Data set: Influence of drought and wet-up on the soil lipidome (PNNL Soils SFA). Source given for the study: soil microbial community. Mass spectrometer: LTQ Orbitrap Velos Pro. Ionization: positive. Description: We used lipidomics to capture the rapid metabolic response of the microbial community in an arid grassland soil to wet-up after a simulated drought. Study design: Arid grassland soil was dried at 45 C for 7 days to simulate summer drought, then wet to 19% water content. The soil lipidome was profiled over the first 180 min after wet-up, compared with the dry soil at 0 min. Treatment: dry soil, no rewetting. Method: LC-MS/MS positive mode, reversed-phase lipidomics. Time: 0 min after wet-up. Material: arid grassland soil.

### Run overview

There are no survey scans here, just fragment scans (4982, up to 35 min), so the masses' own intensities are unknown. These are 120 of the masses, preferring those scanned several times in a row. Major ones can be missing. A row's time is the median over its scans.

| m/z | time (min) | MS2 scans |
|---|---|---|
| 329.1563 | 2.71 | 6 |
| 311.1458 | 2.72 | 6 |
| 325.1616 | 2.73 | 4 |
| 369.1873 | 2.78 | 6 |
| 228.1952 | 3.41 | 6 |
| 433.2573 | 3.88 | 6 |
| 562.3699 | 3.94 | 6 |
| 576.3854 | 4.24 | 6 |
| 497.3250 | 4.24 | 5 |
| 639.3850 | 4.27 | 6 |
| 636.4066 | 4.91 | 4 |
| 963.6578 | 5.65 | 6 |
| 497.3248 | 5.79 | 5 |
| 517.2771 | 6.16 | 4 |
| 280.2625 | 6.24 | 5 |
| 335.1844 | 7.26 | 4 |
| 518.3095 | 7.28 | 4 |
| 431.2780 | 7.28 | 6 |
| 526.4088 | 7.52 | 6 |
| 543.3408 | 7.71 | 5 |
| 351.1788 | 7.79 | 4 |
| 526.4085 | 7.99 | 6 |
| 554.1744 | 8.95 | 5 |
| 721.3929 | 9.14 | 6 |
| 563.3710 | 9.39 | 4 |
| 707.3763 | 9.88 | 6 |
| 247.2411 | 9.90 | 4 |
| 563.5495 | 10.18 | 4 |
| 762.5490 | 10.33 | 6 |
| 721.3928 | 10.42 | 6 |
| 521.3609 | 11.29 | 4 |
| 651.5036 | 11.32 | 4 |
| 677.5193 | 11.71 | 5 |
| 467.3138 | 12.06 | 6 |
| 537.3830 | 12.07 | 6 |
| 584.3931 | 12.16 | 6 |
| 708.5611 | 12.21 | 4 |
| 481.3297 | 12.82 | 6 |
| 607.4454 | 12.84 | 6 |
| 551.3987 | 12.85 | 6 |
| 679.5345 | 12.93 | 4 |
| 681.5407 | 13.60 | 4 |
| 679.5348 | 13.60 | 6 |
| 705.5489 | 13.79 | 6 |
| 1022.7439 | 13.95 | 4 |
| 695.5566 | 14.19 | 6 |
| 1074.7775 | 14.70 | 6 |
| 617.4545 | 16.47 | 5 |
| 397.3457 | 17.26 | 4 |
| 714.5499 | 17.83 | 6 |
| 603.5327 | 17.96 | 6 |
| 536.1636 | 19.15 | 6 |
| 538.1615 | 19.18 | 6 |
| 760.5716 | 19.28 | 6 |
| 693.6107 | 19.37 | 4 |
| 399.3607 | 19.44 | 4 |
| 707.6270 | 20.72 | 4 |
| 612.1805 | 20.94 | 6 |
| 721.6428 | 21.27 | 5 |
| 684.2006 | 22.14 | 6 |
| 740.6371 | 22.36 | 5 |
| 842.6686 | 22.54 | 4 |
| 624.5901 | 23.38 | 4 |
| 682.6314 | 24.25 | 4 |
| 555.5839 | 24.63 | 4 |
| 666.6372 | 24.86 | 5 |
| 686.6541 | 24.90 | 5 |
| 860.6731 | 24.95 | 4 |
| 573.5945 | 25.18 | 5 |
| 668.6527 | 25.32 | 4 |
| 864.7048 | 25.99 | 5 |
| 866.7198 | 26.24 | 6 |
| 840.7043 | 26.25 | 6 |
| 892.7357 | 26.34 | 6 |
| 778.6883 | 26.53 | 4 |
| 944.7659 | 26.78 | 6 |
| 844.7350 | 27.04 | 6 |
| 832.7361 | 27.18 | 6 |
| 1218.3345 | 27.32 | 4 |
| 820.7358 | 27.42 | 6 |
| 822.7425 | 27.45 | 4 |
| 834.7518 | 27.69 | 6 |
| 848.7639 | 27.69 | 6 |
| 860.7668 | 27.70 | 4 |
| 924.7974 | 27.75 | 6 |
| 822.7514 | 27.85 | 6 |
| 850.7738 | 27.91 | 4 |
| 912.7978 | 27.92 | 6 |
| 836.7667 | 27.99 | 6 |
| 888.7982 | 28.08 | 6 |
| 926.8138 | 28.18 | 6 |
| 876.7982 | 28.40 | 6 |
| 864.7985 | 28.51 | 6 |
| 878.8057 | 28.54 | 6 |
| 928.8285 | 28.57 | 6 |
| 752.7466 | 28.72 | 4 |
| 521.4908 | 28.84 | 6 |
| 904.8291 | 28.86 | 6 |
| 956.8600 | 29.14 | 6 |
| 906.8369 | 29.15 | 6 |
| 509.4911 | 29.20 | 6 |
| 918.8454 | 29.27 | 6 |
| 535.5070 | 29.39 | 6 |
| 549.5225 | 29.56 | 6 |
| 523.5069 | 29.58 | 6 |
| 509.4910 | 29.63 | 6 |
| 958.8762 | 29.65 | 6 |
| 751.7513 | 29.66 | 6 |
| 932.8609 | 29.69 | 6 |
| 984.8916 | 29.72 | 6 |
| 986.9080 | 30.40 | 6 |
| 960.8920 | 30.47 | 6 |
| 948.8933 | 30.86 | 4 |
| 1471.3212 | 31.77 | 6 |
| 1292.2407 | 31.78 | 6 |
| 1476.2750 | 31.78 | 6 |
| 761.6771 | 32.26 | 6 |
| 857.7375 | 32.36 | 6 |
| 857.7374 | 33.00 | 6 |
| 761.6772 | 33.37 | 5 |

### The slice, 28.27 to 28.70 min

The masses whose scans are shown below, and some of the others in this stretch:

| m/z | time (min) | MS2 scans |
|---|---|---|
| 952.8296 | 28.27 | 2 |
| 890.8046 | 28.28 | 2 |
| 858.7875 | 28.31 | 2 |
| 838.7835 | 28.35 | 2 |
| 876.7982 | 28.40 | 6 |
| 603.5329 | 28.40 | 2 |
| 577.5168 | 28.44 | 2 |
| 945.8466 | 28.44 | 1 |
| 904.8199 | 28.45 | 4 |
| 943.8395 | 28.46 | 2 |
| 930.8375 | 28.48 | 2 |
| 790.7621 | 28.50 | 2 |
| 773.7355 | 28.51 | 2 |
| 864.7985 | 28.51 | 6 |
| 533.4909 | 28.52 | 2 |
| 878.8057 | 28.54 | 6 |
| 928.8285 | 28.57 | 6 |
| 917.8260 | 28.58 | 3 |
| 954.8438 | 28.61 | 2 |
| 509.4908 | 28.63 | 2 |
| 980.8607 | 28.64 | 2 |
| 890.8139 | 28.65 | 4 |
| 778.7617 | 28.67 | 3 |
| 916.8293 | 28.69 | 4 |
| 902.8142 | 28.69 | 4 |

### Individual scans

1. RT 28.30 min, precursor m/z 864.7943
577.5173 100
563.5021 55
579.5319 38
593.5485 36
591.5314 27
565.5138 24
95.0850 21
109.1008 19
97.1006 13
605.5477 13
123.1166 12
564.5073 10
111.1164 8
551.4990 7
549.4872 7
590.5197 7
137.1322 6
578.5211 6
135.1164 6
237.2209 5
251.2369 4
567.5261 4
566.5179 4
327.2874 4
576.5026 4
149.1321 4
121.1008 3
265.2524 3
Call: triacylglycerol; TG 51:1; C54H102O6; [M+NH4]+.
Assigned peaks:
- 95.0850: C7H11+
- 97.1006: C7H13+
- 109.1008: C8H13+
- 111.1164: C8H15+
- 123.1166: C9H15+
- 135.1164: C10H15+
- 137.1322: C10H17+
- 237.2209: C16H29O+
- 251.2369: C17H31O+
- 549.4872: C35H65O4+
- 563.5021: C36H67O4+
- 577.5173: C37H69O4+
- 579.5319: C37H71O4+
- 591.5314: C38H71O4+
- 593.5485: C38H73O4+
- 605.5477: C39H73O4+

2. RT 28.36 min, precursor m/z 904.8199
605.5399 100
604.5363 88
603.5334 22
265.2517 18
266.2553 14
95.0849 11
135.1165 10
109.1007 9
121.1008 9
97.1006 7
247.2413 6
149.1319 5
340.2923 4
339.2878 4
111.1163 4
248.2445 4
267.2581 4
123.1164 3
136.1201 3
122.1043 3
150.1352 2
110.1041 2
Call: Composition C57H108NO6+; not identified further. What was isolated is the M+2 isotope of that ion.

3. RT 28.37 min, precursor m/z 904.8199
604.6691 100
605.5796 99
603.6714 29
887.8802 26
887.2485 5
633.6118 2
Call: Best ion formula, uncertain: C57H108NO6+. What was isolated is the M+2 isotope of that ion.

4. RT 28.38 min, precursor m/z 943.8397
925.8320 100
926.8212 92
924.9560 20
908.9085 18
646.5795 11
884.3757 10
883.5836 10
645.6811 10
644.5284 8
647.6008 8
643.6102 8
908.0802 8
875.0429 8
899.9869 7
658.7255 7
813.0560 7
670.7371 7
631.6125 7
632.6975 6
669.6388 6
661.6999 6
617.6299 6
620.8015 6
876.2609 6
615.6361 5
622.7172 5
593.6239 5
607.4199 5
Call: Best ion formula, uncertain: C59H111N2O6+. Another ion of the same compound would help confirm this.

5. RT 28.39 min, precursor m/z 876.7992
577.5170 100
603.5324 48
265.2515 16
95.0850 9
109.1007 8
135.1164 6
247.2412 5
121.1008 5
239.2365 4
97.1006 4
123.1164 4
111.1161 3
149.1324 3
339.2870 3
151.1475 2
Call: Level 3: TG 52:2 | C55H102O6 | [M+NH4]+.
Assigned peaks:
- 95.0850: C7H11+
- 109.1007: C8H13+
- 121.1008: C9H13+
- 135.1164: C10H15+
- 239.2365: C16H31O+
- 247.2412: C18H31+
- 265.2515: C18H33O+
- 577.5170: C37H69O4+
- 603.5324: C39H71O4+

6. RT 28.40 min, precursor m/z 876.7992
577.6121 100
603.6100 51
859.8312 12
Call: Composition C55H106NO6+; not identified further. Likely class: Glycerolipids. A better scan would help confirm this.

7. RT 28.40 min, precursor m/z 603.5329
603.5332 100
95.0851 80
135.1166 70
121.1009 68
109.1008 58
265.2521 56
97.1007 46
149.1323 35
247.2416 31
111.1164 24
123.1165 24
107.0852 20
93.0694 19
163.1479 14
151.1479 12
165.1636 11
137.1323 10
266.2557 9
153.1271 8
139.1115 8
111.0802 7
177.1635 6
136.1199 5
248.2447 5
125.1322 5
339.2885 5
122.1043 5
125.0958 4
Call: Composition C39H71O4+; not identified further. Likely class: Glycerolipids.
Assigned peaks:
- 93.0694: C7H9+
- 95.0851: C7H11+
- 97.1007: C7H13+
- 107.0852: C8H11+
- 109.1008: C8H13+
- 111.0802: C7H11O+
- 111.1164: C8H15+
- 121.1009: C9H13+
- 123.1165: C9H15+
- 125.0958: C8H13O+
- 125.1322: C9H17+
- 135.1166: C10H15+
- 137.1323: C10H17+
- 139.1115: C9H15O+
- 149.1323: C11H17+
- 151.1479: C11H19+
- 153.1271: C10H17O+
- 163.1479: C12H19+
- 165.1636: C12H21+
- 177.1635: C13H21+
- 247.2416: C18H31+
- 265.2521: C18H33O+
- 339.2885: C21H39O3+
- 603.5332: precursor

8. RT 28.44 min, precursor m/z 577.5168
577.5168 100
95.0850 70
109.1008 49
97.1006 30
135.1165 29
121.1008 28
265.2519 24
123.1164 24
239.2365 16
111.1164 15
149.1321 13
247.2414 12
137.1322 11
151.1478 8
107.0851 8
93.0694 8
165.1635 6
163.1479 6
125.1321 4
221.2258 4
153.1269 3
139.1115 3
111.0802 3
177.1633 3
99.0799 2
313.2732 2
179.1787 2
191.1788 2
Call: Composition C37H69O4+; not identified further. Likely class: Glycerolipids.
Assigned peaks:
- 93.0694: C7H9+
- 95.0850: C7H11+
- 97.1006: C7H13+
- 107.0851: C8H11+
- 109.1008: C8H13+
- 111.1164: C8H15+
- 121.1008: C9H13+
- 123.1164: C9H15+
- 125.1321: C9H17+
- 135.1165: C10H15+
- 137.1322: C10H17+
- 139.1115: C9H15O+
- 149.1321: C11H17+
- 151.1478: C11H19+
- 153.1269: C10H17O+
- 163.1479: C12H19+
- 165.1635: C12H21+
- 221.2258: C16H29+
- 239.2365: C16H31O+
- 247.2414: C18H31+
- 265.2519: C18H33O+
- 577.5168: precursor

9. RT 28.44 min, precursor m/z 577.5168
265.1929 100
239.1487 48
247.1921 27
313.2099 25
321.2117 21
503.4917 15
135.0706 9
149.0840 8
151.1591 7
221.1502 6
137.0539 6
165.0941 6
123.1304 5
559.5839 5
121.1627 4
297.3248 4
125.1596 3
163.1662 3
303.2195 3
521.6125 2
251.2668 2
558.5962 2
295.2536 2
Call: Composition C37H69O4+; not identified further. A better scan would help confirm this.

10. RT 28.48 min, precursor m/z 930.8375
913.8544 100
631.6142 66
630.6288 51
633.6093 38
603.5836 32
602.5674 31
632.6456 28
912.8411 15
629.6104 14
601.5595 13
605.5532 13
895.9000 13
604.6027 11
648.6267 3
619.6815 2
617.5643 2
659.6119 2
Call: Best ion formula, uncertain: C59H110NO6+. What was isolated is the M+2 isotope of that ion.

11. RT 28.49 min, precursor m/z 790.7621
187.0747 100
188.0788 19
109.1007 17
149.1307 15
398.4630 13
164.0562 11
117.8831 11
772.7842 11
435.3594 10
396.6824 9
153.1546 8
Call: Best ion formula, uncertain: C51H100NO4+. A better scan would help confirm this.

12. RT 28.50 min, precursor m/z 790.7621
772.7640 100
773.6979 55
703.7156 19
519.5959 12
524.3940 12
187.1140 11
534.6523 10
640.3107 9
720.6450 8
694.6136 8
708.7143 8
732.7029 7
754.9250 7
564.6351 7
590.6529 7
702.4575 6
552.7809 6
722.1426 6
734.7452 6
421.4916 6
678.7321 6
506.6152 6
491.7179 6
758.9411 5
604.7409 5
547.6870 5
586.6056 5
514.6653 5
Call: Best ion formula, uncertain: C51H100NO4+. A better scan would help confirm this.

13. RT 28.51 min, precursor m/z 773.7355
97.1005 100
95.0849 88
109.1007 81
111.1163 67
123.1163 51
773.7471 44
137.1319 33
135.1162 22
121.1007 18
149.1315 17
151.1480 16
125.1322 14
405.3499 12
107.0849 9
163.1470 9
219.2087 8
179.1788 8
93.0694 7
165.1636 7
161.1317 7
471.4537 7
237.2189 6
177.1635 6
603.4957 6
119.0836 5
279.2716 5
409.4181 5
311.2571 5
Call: Best ion formula, uncertain: C51H97O4+.
Assigned peaks:
- 93.0694: C7H9+
- 95.0849: C7H11+
- 97.1005: C7H13+
- 107.0849: C8H11+
- 109.1007: C8H13+
- 111.1163: C8H15+
- 121.1007: C9H13+
- 123.1163: C9H15+
- 125.1322: C9H17+
- 135.1162: C10H15+
- 137.1319: C10H17+
- 149.1315: C11H17+
- 151.1480: C11H19+
- 161.1317: C12H17+
- 163.1470: C12H19+
- 165.1636: C12H21+
- 177.1635: C13H21+
- 179.1788: C13H23+
- 311.2571: C19H35O3+
- 405.3499: C30H45+
- 471.4537: C33H59O+

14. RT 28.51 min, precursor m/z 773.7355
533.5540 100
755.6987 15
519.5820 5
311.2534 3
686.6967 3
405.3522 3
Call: Best ion formula, uncertain: C51H97O4+. Another ion of the same compound would help confirm this.

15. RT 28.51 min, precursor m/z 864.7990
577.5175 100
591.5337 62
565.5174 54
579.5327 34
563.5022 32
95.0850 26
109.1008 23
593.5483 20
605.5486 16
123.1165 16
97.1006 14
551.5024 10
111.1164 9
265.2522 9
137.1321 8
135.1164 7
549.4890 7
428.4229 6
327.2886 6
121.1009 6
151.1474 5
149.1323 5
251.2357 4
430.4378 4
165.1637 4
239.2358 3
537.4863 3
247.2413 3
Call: triacylglycerol; TG 51:1; C54H102O6; [M+NH4]+.
Assigned peaks:
- 95.0850: C7H11+
- 97.1006: C7H13+
- 109.1008: C8H13+
- 111.1164: C8H15+
- 121.1009: C9H13+
- 123.1165: C9H15+
- 135.1164: C10H15+
- 137.1321: C10H17+
- 149.1323: C11H17+
- 151.1474: C11H19+
- 265.2522: C18H33O+
- 327.2886: C20H39O3+
- 428.4229: C30H54N+
- 551.5024: C35H67O4+
- 563.5022: C36H67O4+
- 565.5174: C36H69O4+
- 577.5175: C37H69O4+
- 579.5327: C37H71O4+
- 591.5337: C38H71O4+
- 593.5483: C38H73O4+
- 605.5486: C39H73O4+

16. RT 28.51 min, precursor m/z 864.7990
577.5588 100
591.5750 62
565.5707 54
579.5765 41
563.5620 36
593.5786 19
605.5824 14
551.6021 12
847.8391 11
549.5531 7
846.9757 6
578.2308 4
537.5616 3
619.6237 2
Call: Best ion formula, uncertain: C54H106NO6+.

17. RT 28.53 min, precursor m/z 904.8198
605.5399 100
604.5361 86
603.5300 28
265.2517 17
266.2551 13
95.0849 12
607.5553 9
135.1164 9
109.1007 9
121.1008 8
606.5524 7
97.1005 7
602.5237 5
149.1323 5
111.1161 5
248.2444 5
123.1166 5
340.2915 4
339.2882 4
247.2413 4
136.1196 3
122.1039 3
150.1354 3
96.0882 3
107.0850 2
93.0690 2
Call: Best ion formula, uncertain: C57H108NO6+. What was isolated is the M+2 isotope of that ion.

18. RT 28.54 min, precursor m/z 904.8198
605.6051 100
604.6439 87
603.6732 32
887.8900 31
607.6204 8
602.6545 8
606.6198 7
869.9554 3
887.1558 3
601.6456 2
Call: Best ion formula, uncertain: C57H108NO6+. What was isolated is the M+2 isotope of that ion.

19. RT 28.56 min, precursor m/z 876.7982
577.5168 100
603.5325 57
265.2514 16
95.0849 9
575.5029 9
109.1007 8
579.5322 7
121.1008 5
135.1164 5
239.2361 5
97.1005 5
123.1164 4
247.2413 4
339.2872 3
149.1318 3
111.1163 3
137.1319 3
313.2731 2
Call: Level 3: TG 52:2 | C55H102O6 | [M+NH4]+.
Assigned peaks:
- 95.0849: C7H11+
- 97.1005: C7H13+
- 109.1007: C8H13+
- 121.1008: C9H13+
- 123.1164: C9H15+
- 135.1164: C10H15+
- 239.2361: C16H31O+
- 247.2413: C18H31+
- 265.2514: C18H33O+
- 575.5029: C37H67O4+
- 577.5168: C37H69O4+
- 579.5322: C37H71O4+
- 603.5325: C39H71O4+

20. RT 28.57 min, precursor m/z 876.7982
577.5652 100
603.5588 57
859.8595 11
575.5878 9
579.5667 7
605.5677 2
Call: Best ion formula, uncertain: C55H106NO6+. A better scan would help confirm this.

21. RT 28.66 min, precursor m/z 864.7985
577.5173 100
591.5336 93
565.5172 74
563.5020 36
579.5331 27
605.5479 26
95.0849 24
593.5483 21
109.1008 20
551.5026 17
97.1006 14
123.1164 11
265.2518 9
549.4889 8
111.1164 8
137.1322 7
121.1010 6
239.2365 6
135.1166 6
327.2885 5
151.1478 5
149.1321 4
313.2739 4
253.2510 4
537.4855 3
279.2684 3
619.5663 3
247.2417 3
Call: Level 3: TG 51:1 | C54H102O6 | [M+NH4]+. Sum composition; the individual chains are not resolved.
Assigned peaks:
- 95.0849: C7H11+
- 97.1006: C7H13+
- 109.1008: C8H13+
- 111.1164: C8H15+
- 121.1010: C9H13+
- 123.1164: C9H15+
- 135.1166: C10H15+
- 137.1322: C10H17+
- 149.1321: C11H17+
- 151.1478: C11H19+
- 239.2365: C16H31O+
- 265.2518: C18H33O+
- 313.2739: C19H37O3+
- 327.2885: C20H39O3+
- 551.5026: C35H67O4+
- 563.5020: C36H67O4+
- 565.5172: C36H69O4+
- 577.5173: C37H69O4+
- 579.5331: C37H71O4+
- 591.5336: C38H71O4+
- 593.5483: C38H73O4+
- 605.5479: C39H73O4+

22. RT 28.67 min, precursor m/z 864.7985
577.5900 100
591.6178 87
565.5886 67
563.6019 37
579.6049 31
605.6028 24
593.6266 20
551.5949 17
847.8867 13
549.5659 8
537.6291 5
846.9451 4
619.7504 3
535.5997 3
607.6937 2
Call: Best ion formula, uncertain: C54H106NO6+.

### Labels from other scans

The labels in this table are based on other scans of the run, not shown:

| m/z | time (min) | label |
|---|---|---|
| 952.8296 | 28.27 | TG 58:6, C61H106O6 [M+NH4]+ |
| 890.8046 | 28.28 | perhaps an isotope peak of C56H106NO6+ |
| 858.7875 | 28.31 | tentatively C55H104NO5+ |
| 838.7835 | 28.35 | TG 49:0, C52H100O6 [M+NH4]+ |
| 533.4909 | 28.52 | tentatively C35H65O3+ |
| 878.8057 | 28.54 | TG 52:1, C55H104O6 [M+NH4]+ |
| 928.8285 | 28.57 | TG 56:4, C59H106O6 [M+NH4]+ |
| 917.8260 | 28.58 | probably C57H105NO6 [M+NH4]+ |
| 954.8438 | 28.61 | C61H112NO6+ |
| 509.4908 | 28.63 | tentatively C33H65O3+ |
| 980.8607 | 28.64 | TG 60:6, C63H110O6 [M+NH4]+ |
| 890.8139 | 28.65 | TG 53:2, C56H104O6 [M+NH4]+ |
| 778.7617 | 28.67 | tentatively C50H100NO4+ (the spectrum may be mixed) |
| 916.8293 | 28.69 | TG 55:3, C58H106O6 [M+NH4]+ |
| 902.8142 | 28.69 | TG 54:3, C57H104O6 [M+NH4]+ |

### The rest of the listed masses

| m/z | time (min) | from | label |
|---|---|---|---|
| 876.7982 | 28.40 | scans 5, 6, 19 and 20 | TG 52:2, C55H102O6 [M+NH4]+ |
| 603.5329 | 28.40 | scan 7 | C39H71O4+ |
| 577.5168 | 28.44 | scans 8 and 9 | C37H69O4+ |
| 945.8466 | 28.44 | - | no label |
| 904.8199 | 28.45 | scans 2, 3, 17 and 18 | perhaps an isotope peak of C57H108NO6+ |
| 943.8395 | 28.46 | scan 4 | tentatively C59H111N2O6+ |
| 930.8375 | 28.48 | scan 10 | perhaps an isotope peak of C59H110NO6+ |
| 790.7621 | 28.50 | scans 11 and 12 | tentatively C51H100NO4+ |
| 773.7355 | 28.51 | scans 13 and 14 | tentatively C51H97O4+ |
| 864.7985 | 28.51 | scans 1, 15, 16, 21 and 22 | TG 51:1, C54H102O6 [M+NH4]+ |